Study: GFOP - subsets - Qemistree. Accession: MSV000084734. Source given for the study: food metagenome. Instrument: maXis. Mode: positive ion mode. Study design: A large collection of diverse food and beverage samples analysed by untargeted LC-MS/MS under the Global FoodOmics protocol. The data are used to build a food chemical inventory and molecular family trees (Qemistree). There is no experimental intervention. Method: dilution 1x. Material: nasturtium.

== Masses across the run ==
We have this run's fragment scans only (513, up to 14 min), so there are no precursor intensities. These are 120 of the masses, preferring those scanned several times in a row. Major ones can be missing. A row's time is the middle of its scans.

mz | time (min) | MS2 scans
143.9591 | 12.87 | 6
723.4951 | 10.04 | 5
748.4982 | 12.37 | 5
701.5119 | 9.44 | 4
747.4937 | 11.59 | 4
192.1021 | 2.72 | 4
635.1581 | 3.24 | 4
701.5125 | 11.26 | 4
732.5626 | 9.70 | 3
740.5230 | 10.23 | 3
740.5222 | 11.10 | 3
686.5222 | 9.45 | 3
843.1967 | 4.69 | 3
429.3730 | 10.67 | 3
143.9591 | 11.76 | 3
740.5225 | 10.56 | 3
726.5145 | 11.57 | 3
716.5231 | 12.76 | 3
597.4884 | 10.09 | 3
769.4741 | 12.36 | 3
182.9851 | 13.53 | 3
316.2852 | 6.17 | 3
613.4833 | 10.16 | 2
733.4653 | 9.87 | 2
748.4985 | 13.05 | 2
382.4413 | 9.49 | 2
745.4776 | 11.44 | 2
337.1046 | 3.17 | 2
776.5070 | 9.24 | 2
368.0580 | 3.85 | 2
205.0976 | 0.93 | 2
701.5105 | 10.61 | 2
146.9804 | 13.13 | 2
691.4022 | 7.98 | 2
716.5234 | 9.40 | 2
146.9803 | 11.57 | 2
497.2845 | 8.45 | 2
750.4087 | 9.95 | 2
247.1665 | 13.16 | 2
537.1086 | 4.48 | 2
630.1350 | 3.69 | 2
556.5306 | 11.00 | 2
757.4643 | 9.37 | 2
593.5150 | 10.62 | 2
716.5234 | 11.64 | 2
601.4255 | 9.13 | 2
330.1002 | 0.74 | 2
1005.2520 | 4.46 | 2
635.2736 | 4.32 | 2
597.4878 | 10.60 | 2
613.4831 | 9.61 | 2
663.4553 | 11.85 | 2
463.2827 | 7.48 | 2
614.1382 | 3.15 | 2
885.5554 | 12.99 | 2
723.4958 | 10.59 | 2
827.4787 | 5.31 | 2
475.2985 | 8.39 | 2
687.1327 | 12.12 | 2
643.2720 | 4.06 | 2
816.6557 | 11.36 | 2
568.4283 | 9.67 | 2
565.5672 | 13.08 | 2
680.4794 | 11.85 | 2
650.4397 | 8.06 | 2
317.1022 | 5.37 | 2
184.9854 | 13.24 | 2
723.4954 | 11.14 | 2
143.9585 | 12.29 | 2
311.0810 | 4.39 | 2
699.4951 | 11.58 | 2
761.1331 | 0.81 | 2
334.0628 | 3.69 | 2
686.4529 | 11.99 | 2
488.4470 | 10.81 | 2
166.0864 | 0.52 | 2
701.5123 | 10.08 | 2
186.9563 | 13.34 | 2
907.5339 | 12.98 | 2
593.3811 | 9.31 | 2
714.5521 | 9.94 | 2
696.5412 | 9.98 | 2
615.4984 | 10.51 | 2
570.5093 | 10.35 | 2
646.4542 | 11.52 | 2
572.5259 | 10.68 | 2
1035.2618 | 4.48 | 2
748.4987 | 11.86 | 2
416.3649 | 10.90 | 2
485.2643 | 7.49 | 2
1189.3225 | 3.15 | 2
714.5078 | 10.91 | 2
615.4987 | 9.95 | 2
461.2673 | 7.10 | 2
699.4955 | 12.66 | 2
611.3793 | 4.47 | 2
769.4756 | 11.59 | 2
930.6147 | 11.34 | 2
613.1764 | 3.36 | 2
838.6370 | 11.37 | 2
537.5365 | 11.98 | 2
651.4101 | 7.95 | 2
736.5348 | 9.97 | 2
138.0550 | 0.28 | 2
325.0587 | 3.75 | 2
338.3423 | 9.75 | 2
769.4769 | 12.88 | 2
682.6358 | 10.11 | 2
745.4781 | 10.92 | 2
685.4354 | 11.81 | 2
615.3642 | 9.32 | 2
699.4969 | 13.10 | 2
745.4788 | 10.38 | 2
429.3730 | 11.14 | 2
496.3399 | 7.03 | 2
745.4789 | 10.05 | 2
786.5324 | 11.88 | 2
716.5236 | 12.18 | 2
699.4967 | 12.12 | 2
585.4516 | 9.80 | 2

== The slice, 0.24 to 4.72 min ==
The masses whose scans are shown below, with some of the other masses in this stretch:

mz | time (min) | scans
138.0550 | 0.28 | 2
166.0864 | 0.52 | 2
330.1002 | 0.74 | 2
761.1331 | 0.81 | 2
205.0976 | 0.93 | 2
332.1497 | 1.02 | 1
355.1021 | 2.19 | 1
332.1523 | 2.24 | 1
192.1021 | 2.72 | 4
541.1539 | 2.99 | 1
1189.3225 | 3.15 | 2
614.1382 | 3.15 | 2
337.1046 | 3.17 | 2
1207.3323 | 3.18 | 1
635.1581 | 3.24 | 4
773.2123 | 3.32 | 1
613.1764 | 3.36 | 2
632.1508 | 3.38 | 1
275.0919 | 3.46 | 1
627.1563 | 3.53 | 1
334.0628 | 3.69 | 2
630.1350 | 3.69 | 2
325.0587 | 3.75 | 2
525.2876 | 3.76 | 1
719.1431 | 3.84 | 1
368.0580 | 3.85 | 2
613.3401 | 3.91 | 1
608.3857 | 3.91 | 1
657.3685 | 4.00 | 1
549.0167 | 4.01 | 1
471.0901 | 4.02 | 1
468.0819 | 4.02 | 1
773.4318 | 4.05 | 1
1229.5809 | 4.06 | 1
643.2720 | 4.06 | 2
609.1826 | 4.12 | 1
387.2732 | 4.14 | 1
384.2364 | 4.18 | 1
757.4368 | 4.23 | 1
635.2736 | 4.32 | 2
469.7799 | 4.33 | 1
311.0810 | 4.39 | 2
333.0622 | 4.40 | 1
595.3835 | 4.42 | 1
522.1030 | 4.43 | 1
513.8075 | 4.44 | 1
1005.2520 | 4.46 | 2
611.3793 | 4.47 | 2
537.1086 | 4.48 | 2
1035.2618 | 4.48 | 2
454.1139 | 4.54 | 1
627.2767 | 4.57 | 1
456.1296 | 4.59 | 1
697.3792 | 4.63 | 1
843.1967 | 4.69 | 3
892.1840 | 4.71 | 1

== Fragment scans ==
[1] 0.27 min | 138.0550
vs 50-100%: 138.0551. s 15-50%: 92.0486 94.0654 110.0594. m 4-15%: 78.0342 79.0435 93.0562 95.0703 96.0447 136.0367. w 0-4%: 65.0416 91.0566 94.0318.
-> The ion is C7H8NO2+. (p = 0.98). Likely class: Pyridines and derivatives. This scan alone may not settle the call.
Fragment ions:
138.0551 C7H8NO2+ precursor
110.0594 C6H8NO+
96.0447 C5H6NO+
94.0654 C6H8N+
92.0486 C6H6N+
78.0342 C5H4N+

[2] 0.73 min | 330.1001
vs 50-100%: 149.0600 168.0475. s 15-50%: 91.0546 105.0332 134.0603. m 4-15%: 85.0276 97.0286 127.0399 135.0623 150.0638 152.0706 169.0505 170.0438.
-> [M+H]+ of C14H19NO6S; best candidate, uncertain: Desulfobenzylglucosinolate, OCC1OC(SC(Cc2ccccc2)=NO)C(O)C(O)C1O. (p = 0.53). Likely class: Organooxygen compounds.
Candidates for C14H19NO6S [M+H]+, with the chance of each:
Desulfobenzylglucosinolate, OCC1OC(SC(Cc2ccccc2)=NO)C(O)C(O)C1O (53%)
something else (47%)
Fragment ions:
168.0475 C8H10NOS+
152.0706 C8H10NO2+
149.0600 C9H9O2+
134.0603 C8H8NO+
127.0399 C6H7O3+
105.0332 C7H5O+
97.0286 C5H5O2+
91.0546 C7H7+
85.0276 C4H5O2+

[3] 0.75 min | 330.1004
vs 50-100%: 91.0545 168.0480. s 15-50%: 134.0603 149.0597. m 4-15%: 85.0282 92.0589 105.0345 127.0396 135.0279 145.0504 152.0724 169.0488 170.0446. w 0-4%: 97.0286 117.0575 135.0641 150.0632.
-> [M+H]+ of C14H19NO6S; best candidate, uncertain: Desulfobenzylglucosinolate, OCC1OC(SC(Cc2ccccc2)=NO)C(O)C(O)C1O. (p = 0.54). Likely class: Organooxygen compounds.
Candidates for C14H19NO6S [M+H]+, with the chance of each:
Desulfobenzylglucosinolate, OCC1OC(SC(Cc2ccccc2)=NO)C(O)C(O)C1O (54%)
something else (46%)
Fragment ions:
170.0446 C7H8NO4+
168.0480 C8H10NOS+
149.0597 C9H9O2+
145.0504 C6H9O4+
134.0603 C8H8NO+
127.0396 C6H7O3+
105.0345 C7H5O+
91.0545 C7H7+
85.0282 C4H5O2+

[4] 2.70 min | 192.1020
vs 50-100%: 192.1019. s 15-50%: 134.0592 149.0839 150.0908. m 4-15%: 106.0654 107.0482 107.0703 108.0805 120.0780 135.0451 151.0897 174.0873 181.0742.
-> Ion formula probably C11H14NO2+. The call may need more than this one scan. (p = 0.84).
Fragment ions:
192.1019 C11H14NO2+ precursor
150.0908 C9H12NO+
149.0839 C9H11NO+•
135.0451 C8H7O2+
134.0592 C8H8NO+
108.0805 C7H10N+
106.0654 C7H8N+

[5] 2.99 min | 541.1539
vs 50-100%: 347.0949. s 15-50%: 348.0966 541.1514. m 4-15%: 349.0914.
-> Ion C22H30NaO14+, likely [M+Na]+ of C22H30O14; structure open. (p = 0.99).
Fragment ions:
541.1514 C22H30NaO14+ precursor
349.0914 C17H17O8+
347.0949 C12H20NaO10+

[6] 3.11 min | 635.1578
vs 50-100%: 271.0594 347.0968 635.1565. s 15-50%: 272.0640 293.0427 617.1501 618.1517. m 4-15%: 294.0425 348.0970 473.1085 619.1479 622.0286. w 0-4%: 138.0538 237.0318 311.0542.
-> Ion formula probably C27H32NaO16+. (p = 0.67).
Fragment ions:
635.1565 C27H32NaO16+ precursor
617.1501 C27H30NaO15+
473.1085 C23H21O11+
348.0970 C19H17NaO5+•
347.0968 C14H19O10+
293.0427 C15H10NaO5+
271.0594 C15H11O5+

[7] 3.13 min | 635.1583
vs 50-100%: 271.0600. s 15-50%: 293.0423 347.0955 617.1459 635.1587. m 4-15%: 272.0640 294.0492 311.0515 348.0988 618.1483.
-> Ion formula probably C27H32NaO16+. (p = 0.67).
Fragment ions:
635.1587 C27H32NaO16+ precursor
617.1459 C27H30NaO15+
347.0955 C12H20NaO10+
293.0423 C15H10NaO5+
271.0600 C15H11O5+

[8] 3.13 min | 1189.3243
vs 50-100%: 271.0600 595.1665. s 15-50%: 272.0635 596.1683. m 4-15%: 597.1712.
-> Ion formula probably C54H61O30+. This scan alone may not settle the call.

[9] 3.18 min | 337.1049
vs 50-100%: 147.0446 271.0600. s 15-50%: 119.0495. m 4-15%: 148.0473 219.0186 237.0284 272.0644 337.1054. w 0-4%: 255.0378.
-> Reads as calcium adduct ion (CaC9H21N4O7+). (p = 0.58)

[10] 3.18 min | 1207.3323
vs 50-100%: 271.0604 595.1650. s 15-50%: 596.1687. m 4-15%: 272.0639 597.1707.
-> Ion formula probably C54H63O31+. This ion alone may not settle the call. (p = 0.56).
Fragment ions:
271.0604 C15H11O5+

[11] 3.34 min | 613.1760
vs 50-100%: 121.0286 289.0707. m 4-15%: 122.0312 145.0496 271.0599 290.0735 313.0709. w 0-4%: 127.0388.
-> The ion is C27H33O16+. (p = 0.99).
Fragment ions:
313.0709 C17H13O6+
289.0707 C15H13O6+
271.0599 C15H11O5+
145.0496 C6H9O4+
121.0286 C7H5O2+

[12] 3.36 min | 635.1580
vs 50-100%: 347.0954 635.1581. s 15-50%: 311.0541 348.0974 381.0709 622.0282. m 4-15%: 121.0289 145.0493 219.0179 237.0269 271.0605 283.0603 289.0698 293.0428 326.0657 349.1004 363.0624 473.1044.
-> Ion C27H32NaO16+, likely [M+Na]+ of C27H32O16; structure open. (p = 0.92).
Candidates for C27H32O16 [M+Na]+, with the chance of each:
O=C1c2c(O)cc(O)cc2OC(c2ccc(O)cc2)C1OC1OC(CO)C(O)C(O)C1OC1OC(CO)C(O)C(O)C1O (6%)
OCC1OC(OC2C(OC3=Cc4c(O)cc(O)cc4OC3c3ccc(O)c(O)c3)OC(CO)C(O)C2O)C(O)C(O)C1O (5%)
something else (89%)
Fragment ions:
635.1581 C27H32NaO16+ precursor
473.1044 C21H22NaO11+
347.0954 C12H20NaO10+
311.0541 C15H12NaO6+
293.0428 C15H10NaO5+
289.0698 C15H13O6+
283.0603 C16H11O5+
271.0605 C15H11O5+
145.0493 C6H9O4+
121.0289 C7H5O2+

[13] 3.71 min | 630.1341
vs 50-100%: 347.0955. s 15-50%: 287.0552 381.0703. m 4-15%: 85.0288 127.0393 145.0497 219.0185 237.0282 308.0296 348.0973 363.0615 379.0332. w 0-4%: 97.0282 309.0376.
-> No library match. No confident formula. Small ions: 145.0497 C6H9O4+, 127.0393 C6H7O3+.

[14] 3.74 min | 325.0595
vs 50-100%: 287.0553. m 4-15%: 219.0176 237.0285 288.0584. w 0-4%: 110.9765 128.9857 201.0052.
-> Likely metal adduct ion. (p = 0.54)

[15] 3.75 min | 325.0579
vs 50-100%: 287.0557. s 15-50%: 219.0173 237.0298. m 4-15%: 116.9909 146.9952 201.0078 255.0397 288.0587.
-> Likely metal adduct ion. (p = 0.54)

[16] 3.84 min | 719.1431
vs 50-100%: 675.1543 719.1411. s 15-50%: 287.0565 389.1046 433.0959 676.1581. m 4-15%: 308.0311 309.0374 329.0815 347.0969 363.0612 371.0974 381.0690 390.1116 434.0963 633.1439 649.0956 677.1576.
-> Ion C30H32NaO19+, likely [M+Na]+ of C30H32O19; structure open. (p = 0.96). Likely class: Flavonoids.
Fragment ions:
719.1411 C30H32NaO19+ precursor
675.1543 C29H32NaO17+
633.1439 C27H30NaO16+
434.0963 C22H19NaO8+•
433.0959 C15H22NaO13+
390.1116 C23H18O6+•
389.1046 C14H22NaO11+
371.0974 C16H19O10+
347.0969 C14H19O10+
329.0815 C21H13O4+
309.0374 C15H10NaO6+
287.0565 C15H11O6+

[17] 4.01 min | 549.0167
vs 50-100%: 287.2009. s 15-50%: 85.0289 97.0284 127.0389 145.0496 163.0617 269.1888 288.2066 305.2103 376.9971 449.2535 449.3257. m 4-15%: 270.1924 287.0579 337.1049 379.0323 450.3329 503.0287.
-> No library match. No confident formula. Small ions: 127.0389 C6H7O3+, 97.0284 C5H5O2+, 85.0289 C4H5O2+.

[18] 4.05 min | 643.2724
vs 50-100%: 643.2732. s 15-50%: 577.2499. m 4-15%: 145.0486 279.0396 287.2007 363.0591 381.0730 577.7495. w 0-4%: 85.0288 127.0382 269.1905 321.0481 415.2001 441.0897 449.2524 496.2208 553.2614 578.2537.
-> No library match. No confident formula. Small ions: 85.0288 C4H5O2+.

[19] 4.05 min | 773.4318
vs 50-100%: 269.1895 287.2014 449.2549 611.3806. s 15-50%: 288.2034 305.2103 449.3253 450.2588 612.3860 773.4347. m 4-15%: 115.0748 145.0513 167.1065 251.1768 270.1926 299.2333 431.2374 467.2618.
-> Ion formula probably C39H65O15+. (p = 0.82). Likely class: Steroids and steroid derivatives.
Fragment ions:
773.4347 C39H65O15+ precursor
611.3806 C33H55O10+
449.3253 C27H45O5+
449.2549 C25H37O7+
305.2103 C19H29O3+
287.2014 C19H27O2+
269.1895 C19H25O+
167.1065 C10H15O2+
115.0748 C6H11O2+

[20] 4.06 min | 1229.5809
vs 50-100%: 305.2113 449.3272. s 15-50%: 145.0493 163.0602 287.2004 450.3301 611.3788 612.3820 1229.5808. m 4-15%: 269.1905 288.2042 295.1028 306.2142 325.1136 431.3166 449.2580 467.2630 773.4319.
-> Ion C56H93O29+, likely [M+H]+ of C56H92O29; structure open. (p = 0.87). Likely class: Steroids and steroid derivatives.
Candidates for C56H92O29 [M+H]+, with the chance of each:
Digitonin, CC1CCC2(OC1)OC1C(O)C3C4CCC5CC(OC6OC(CO)C(OC7OC(CO)C(O)C(OC8OCC(O)C(O)C8O)C7OC7OC(CO)C(O)C(OC8OC(CO)C(O)C(O)C8O)C7O)C(O)C6O)C(O)CC5(C)C4CCC3(C)C1C2C (4%)
CC1CCC2(OC1)OC1C(O)C3C4CCC5CC(OC6OC(COC7OC(CO)C(OC8OC(CO)C(OC9OC(CO)C(OC%10OC(CO)C(O)C(O)C%10O)C(O)C9O)C(O)C8O)C(O)C7O)C(O)C6O)C(O)CC5(C)C4CCC3(C)C1C2C (4%)
CC1CCC2(OC1)OC1C(O)C3C4CCC5CC(OC6OC(CO)C(OC7OC(CO)C(O)C(OC8OCC(O)C(O)C8O)C7OC7OC(CO)C(O)C(O)C7OC7OC(CO)C(O)C(O)C7O)C(O)C6O)C(O)CC5(C)C4CCC3(C)C1C2C (3%)
CC1CCC2(OC1)OC1C(O)C3C4CCC5CC(OC6OC(CO)C(OC7OC(CO)C(O)C(OC8OCC(O)C(O)C8O)C7O)C(O)C6OC6OC(CO)C(O)C(OC7OC(CO)C(O)C(O)C7O)C6O)C(O)CC5(C)C4CCC3(C)C1C2C (3%)
something else (86%)
Fragment ions:
1229.5808 C56H93O29+ precursor
773.4319 C39H65O15+
467.2630 C25H39O8+
449.3272 C27H45O5+
431.3166 C27H43O4+
325.1136 C12H21O10+
305.2113 C19H29O3+
295.1028 C11H19O9+
287.2004 C19H27O2+
269.1905 C19H25O+
163.0602 C6H11O5+
145.0493 C6H9O4+

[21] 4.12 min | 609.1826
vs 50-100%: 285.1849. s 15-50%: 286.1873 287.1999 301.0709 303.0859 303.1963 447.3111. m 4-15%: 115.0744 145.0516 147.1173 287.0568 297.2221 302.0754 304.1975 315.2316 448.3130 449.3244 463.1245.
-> The ion is C28H33O15+. (p = 0.97). Likely class: Flavonoids.
Fragment ions:
463.1245 C22H23O11+
303.1963 C19H27O3+
303.0859 C16H15O6+
301.0709 C16H13O6+
297.2221 C21H29O+
287.1999 C19H27O2+
285.1849 C19H25O2+
147.1173 C11H15+

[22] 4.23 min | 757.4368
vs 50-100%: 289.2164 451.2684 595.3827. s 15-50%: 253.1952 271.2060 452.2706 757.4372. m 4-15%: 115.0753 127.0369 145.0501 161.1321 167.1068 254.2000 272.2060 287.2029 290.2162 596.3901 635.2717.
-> Tentatively CC1CCC2(OC1)OC1CC3C4CC(OC5OC(CO)C(OC6OC(CO)C(O)C(O)C6O)C(O)C5O)C5CC(O)CCC5(C)C4CCC3(C)C1C2C or a related isomer (C39H64O14, [M+H]+). (p = 0.51). Likely class: Steroids and steroid derivatives.
Fragment ions:
757.4372 C39H65O14+ precursor
596.3901 C33H56O9+•
595.3827 C33H55O9+
451.2684 C25H39O7+
289.2164 C19H29O2+
271.2060 C19H27O+
253.1952 C19H25+
167.1068 C10H15O2+
161.1321 C12H17+
145.0501 C6H9O4+
115.0753 C6H11O2+

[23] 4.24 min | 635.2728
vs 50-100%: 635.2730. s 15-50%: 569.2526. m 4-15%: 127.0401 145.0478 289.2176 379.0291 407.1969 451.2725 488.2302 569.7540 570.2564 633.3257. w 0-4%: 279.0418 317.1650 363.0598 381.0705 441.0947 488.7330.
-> The ion is C33H39N4O9+. This scan alone may not settle the call.

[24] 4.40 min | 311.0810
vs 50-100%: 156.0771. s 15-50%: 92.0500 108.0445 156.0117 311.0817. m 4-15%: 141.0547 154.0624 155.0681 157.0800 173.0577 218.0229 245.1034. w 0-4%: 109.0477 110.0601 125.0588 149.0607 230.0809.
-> [M+H]+ of C12H14N4O4S, probably Sulfadimethoxine, COc1cc(NS(=O)(=O)c2ccc(N)cc2)nc(OC)n1. (p = 0.79). Likely class: Benzene and substituted derivatives.
Candidates for C12H14N4O4S [M+H]+, with the chance of each:
Sulfadimethoxine, COc1cc(NS(=O)(=O)c2ccc(N)cc2)nc(OC)n1 (79%)
sulphamoprine, COc1cc(OC)nc(NS(=O)(=O)c2ccc(N)cc2)n1 (9%)
Sulfadoxine, COc1ncnc(NS(=O)(=O)c2ccc(N)cc2)c1OC (5%)
something else (7%)
Fragment ions:
311.0817 C12H15N4O4S+ precursor
245.1034 C12H13N4O2+
218.0229 C6H8N3O4S+ (*S(=O)(=O)Nc1cc(OC)nc(OC)n1)
156.0771 C6H10N3O2+ (*Nc1cc(OC)nc(OC)n1)
156.0117 C6H6NO2S+ (*S(=O)(=O)c1ccc(N)cc1)
154.0624 C8H10O3+•
141.0547 C7H9O3+
108.0445 C6H6NO+
92.0500 C6H6N+ (*c1ccc(N)cc1)

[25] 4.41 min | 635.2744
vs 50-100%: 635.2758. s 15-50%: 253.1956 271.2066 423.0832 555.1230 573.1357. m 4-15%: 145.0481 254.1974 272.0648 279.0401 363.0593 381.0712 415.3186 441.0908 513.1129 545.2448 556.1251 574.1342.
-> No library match. No confident formula.

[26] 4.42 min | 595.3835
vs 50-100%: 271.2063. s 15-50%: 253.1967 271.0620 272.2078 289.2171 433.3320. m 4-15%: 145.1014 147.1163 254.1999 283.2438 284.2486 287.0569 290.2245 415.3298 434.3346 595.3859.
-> Ion C33H55O9+, likely [M+H]+ of C33H54O9; structure open. (p = 0.87). Likely class: Steroids and steroid derivatives.
Fragment ions:
595.3859 C33H55O9+ precursor
433.3320 C27H45O4+
289.2171 C19H29O2+
271.2063 C19H27O+
147.1163 C11H15+
145.1014 C11H13+

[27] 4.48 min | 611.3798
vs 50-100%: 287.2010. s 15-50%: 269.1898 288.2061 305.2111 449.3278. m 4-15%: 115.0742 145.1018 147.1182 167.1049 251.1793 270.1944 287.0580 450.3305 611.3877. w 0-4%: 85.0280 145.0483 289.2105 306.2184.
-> Ion C33H55O10+, likely [M+H]+ of C33H54O10; structure open. (p = 0.84). Likely class: Steroids and steroid derivatives.
Fragment ions:
449.3278 C27H45O5+
305.2111 C19H29O3+
287.2010 C19H27O2+
269.1898 C19H25O+
251.1793 C19H23+
145.1018 C11H13+

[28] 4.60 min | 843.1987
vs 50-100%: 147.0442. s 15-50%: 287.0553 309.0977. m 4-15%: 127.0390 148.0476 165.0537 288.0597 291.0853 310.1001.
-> Ion C39H39O21+, likely [M+H]+ of C39H38O21; structure open. (p = 0.97). Likely class: Flavonoids.
Candidates for C39H38O21 [M+H]+, with the chance of each:
O=C(O)CC(=O)OCC1OC(Oc2cc(=O)cc3oc(-c4ccc(O)c(O)c4)c(OC4OC(COC(=O)C=Cc5ccc(O)cc5)C(O)C(O)C4O)cc2-3)C(O)C(O)C1O (7%)
O=C(O)CC(=O)OCC1OC(Oc2c(-c3ccc(O)cc3)oc3cc(O)cc(O)c3c2=O)C(OC2OC(CO)C(O)C(O)C2OC(=O)C=Cc2ccc(O)cc2)C(O)C1O (4%)
something else (89%)
Fragment ions:
309.0977 C15H17O7+
287.0553 C15H11O6+
147.0442 C9H7O2+
127.0390 C6H7O3+

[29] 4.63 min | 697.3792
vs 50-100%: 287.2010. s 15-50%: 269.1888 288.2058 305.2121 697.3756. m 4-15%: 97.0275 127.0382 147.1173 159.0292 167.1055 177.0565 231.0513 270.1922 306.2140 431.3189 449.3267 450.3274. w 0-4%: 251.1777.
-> Ion formula probably C36H57O13+. (p = 0.80).
Fragment ions:
697.3756 C36H57O13+ precursor
449.3267 C27H45O5+
305.2121 C19H29O3+
287.2010 C19H27O2+
159.0292 C6H7O5+
147.1173 C11H15+
127.0382 C6H7O3+

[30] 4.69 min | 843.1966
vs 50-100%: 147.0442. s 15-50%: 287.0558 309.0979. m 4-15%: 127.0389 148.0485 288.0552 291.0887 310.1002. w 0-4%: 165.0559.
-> Ion C39H39O21+, likely [M+H]+ of C39H38O21; structure open. (p = 0.97). Likely class: Flavonoids.
Candidates for C39H38O21 [M+H]+, with the chance of each:
O=C(O)CC(=O)OCC1OC(Oc2cc(=O)cc3oc(-c4ccc(O)c(O)c4)c(OC4OC(COC(=O)C=Cc5ccc(O)cc5)C(O)C(O)C4O)cc2-3)C(O)C(O)C1O (7%)
O=C(O)CC(=O)OCC1OC(Oc2c(-c3ccc(O)cc3)oc3cc(O)cc(O)c3c2=O)C(OC2OC(CO)C(O)C(O)C2OC(=O)C=Cc2ccc(O)cc2)C(O)C1O (4%)
something else (89%)
Fragment ions:
309.0979 C15H17O7+
287.0558 C15H11O6+
147.0442 C9H7O2+
127.0389 C6H7O3+

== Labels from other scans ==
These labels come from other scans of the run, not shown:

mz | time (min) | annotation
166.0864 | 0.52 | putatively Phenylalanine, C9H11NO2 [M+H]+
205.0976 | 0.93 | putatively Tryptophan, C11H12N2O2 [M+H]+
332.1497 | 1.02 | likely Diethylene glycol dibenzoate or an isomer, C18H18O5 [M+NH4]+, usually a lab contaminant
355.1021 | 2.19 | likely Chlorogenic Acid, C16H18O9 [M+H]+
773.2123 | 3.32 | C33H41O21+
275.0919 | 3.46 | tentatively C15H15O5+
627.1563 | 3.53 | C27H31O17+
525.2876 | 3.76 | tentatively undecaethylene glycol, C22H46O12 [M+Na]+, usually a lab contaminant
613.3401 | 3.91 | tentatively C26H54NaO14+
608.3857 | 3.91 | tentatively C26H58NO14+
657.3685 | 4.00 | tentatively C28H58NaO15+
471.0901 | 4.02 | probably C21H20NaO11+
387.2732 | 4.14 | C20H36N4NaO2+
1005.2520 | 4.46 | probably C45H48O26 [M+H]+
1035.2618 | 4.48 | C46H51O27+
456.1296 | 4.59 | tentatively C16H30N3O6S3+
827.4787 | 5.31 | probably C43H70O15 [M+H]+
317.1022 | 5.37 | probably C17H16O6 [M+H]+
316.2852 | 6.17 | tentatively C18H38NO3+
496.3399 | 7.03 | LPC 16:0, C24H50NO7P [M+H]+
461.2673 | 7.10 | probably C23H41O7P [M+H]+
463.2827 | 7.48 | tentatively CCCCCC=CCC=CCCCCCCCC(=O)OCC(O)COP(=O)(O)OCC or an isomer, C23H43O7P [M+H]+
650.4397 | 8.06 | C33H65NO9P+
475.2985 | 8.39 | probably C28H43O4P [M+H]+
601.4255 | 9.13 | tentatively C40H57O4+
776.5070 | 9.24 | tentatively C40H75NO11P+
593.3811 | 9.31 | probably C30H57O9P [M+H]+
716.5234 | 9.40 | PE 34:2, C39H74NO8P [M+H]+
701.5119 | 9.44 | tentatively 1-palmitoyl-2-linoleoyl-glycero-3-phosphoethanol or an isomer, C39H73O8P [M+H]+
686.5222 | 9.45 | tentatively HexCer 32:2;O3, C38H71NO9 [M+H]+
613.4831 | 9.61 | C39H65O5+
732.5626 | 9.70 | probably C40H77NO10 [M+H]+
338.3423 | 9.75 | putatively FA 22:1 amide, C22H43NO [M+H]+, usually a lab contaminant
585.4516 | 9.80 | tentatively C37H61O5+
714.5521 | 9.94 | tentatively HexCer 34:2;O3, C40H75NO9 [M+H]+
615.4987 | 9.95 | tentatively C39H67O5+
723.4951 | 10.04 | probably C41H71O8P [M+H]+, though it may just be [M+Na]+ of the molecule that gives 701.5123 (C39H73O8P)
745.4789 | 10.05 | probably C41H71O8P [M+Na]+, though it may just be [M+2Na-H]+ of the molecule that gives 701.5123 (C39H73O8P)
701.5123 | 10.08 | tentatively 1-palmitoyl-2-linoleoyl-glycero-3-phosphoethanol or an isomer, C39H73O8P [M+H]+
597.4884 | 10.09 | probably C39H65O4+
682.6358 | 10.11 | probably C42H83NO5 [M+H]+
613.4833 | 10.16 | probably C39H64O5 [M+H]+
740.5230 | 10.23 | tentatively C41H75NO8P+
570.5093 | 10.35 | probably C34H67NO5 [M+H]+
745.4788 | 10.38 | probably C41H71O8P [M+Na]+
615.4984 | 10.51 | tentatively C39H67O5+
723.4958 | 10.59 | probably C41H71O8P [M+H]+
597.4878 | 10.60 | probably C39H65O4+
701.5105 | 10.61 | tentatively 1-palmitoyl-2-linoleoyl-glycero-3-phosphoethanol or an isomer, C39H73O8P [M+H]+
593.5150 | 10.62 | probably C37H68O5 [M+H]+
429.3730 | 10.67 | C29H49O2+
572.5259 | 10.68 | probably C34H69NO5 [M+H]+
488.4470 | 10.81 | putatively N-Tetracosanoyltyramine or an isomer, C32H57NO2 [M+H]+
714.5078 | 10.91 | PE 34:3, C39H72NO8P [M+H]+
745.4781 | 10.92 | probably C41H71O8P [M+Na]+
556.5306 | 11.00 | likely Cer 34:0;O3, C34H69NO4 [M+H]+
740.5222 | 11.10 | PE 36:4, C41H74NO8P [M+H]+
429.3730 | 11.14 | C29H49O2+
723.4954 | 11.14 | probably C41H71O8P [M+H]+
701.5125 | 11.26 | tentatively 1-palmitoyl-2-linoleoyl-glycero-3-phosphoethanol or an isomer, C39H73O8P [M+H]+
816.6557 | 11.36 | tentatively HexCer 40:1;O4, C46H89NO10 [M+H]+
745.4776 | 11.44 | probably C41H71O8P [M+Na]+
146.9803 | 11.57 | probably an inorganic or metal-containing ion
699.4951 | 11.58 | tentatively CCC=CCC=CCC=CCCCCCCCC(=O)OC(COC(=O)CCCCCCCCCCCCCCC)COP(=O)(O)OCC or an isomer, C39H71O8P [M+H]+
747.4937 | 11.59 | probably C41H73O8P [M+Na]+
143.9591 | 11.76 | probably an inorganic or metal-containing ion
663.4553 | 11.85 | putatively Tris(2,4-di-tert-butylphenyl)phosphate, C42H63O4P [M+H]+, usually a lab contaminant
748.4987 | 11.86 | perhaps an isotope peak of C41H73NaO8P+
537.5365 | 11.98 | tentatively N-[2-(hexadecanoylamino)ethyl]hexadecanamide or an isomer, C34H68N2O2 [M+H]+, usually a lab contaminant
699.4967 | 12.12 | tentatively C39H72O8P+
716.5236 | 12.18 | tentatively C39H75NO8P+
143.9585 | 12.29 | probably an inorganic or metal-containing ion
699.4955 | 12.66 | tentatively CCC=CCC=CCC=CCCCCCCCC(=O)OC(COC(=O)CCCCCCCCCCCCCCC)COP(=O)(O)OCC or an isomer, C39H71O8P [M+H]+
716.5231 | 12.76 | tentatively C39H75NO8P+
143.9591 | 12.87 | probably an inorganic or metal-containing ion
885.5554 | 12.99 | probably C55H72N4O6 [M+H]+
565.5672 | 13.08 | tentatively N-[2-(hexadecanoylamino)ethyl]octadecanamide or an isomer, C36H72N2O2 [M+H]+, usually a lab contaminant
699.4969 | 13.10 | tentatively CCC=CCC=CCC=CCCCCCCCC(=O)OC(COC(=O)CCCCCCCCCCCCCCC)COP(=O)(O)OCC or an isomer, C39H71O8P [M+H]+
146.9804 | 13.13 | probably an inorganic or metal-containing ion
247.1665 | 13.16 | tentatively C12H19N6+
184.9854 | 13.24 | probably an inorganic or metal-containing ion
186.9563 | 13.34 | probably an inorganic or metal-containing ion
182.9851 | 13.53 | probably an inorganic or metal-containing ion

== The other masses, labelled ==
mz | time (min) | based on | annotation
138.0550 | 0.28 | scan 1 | probably C7H8NO2+
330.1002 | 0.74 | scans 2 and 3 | tentatively Desulfobenzylglucosinolate, C14H19NO6S [M+H]+
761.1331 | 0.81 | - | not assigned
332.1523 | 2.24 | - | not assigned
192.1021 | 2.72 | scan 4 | tentatively C11H14NO2+
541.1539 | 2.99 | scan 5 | probably C22H30O14 [M+Na]+
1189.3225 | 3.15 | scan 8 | tentatively C54H61O30+
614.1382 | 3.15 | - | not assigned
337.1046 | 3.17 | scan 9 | probably a calcium adduct ion
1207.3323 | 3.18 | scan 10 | tentatively C54H63O31+
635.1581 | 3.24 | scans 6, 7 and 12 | probably C27H32O16 [M+Na]+
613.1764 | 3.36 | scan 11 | C27H33O16+
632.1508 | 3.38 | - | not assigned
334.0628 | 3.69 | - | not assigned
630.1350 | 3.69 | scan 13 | not assigned
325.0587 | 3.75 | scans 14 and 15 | probably a metal adduct ion
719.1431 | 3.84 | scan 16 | probably C30H32O19 [M+Na]+
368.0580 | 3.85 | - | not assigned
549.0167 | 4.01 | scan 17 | not assigned
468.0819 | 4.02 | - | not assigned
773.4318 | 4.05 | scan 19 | tentatively C39H65O15+
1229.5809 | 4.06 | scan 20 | probably C56H92O29 [M+H]+
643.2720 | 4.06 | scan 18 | not assigned
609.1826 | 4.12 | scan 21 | C28H33O15+
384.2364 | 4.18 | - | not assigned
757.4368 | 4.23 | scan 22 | tentatively CC1CCC2(OC1)OC1CC3C4CC(OC5OC(CO)C(OC6OC(CO)C(O)C(O)C6O)C(O)C5O)C5CC(O)CCC5(C)C4CCC3(C)C1C2C or an isomer, C39H64O14 [M+H]+
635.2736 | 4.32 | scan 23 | probably C33H39N4O9+
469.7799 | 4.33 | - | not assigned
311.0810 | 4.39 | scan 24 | likely Sulfadimethoxine, C12H14N4O4S [M+H]+, often an added standard
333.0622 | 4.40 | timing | probably [M+Na]+ of the molecule that gives 311.0810 (likely Sulfadimethoxine), often an added standard
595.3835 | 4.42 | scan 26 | probably C33H54O9 [M+H]+
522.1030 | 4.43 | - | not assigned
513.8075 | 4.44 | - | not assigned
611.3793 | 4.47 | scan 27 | probably C33H54O10 [M+H]+
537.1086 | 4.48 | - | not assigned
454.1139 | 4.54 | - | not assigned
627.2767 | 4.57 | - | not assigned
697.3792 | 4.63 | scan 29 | tentatively C36H57O13+
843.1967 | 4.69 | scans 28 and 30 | probably C39H38O21 [M+H]+
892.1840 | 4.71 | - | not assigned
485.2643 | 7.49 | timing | probably [M+Na]+ of the molecule that gives 463.2827 (tentatively CCCCCC=CCC=CCCCCCCCC(=O)OCC(O)COP(=O)(O)OCC or an isomer)
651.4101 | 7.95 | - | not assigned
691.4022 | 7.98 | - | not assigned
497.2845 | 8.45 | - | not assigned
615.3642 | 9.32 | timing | probably [M+Na]+ of the molecule that gives 593.3811 (C30H57O9P)
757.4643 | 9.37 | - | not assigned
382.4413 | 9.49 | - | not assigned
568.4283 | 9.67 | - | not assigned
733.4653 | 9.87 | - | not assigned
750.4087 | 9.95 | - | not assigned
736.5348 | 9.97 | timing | probably [M+Na]+ of the molecule that gives 714.5521 (tentatively HexCer 34:2;O3)
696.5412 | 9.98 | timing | probably [M+H-H2O]+ of the molecule that gives 714.5521 (tentatively HexCer 34:2;O3)
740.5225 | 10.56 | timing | probably [M+NH4]+ of the molecule that gives 723.4958 (C41H71O8P)
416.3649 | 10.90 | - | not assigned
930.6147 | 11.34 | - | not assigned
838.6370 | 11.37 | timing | probably [M+Na]+ of the molecule that gives 816.6557 (tentatively HexCer 40:1;O4)
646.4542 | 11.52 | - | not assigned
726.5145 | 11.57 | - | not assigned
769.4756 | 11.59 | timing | probably [M+2Na-H]+ of the molecule that gives 747.4937 (C41H73O8P)
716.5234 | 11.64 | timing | probably [M+NH4]+ of the molecule that gives 699.4951 (C39H71O8P)
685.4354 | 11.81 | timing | probably [M+Na]+ of the molecule that gives 663.4553 (putatively Tris(2,4-di-tert-butylphenyl)phosphate), usually a lab contaminant
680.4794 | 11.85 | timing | probably [M+NH4]+ of the molecule that gives 663.4553 (putatively Tris(2,4-di-tert-butylphenyl)phosphate), usually a lab contaminant
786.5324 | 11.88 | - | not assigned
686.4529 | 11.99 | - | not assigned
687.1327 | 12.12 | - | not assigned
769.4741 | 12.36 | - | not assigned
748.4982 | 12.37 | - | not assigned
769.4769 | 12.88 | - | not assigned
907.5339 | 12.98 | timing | probably [M+Na]+ of the molecule that gives 885.5554 (C55H72N4O6)
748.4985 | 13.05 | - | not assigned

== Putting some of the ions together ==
- At 4.39 min, 2 masses probably come from one molecule, likely Sulfadimethoxine (C12H14N4O4S), often an added standard: 311.0810 [M+H]+ and 333.0622 [M+Na]+.
- At 7.48 min, 2 masses probably come from one molecule, tentatively CCCCCC=CCC=CCCCCCCCC(=O)OCC(O)COP(=O)(O)OCC or an isomer (C23H43O7P): 463.2827 [M+H]+ and 485.2643 [M+Na]+.
- At 9.31 min, 2 masses probably come from one molecule, C30H57O9P: 593.3811 [M+H]+ and 615.3642 [M+Na]+.
- At 9.94 min, 3 masses probably come from one molecule, tentatively HexCer 34:2;O3 (C40H75NO9): 714.5521 [M+H]+, 736.5348 [M+Na]+ and 696.5412 [M+H-H2O]+.
- At 10.59 min, 2 masses probably come from one molecule, C41H71O8P: 723.4958 [M+H]+ and 740.5225 [M+NH4]+.
- At 11.36 min, 2 masses probably come from one molecule, tentatively HexCer 40:1;O4 (C46H89NO10): 816.6557 [M+H]+ and 838.6370 [M+Na]+.
- At 11.58 min, 2 masses probably come from one molecule, tentatively CCC=CCC=CCC=CCCCCCCCC(=O)OC(COC(=O)CCCCCCCCCCCCCCC)COP(=O)(O)OCC or an isomer (C39H71O8P): 699.4951 [M+H]+ and 716.5234 [M+NH4]+.
- At 11.59 min, 2 masses probably come from one molecule, C41H73O8P: 747.4937 [M+Na]+ and 769.4756 [M+2Na-H]+.
- At 11.85 min, 3 masses probably come from one molecule, putatively Tris(2,4-di-tert-butylphenyl)phosphate (C42H63O4P), usually a lab contaminant: 663.4553 [M+H]+, 685.4354 [M+Na]+ and 680.4794 [M+NH4]+.
- At 12.99 min, 2 masses probably come from one molecule, C55H72N4O6: 885.5554 [M+H]+ and 907.5339 [M+Na]+.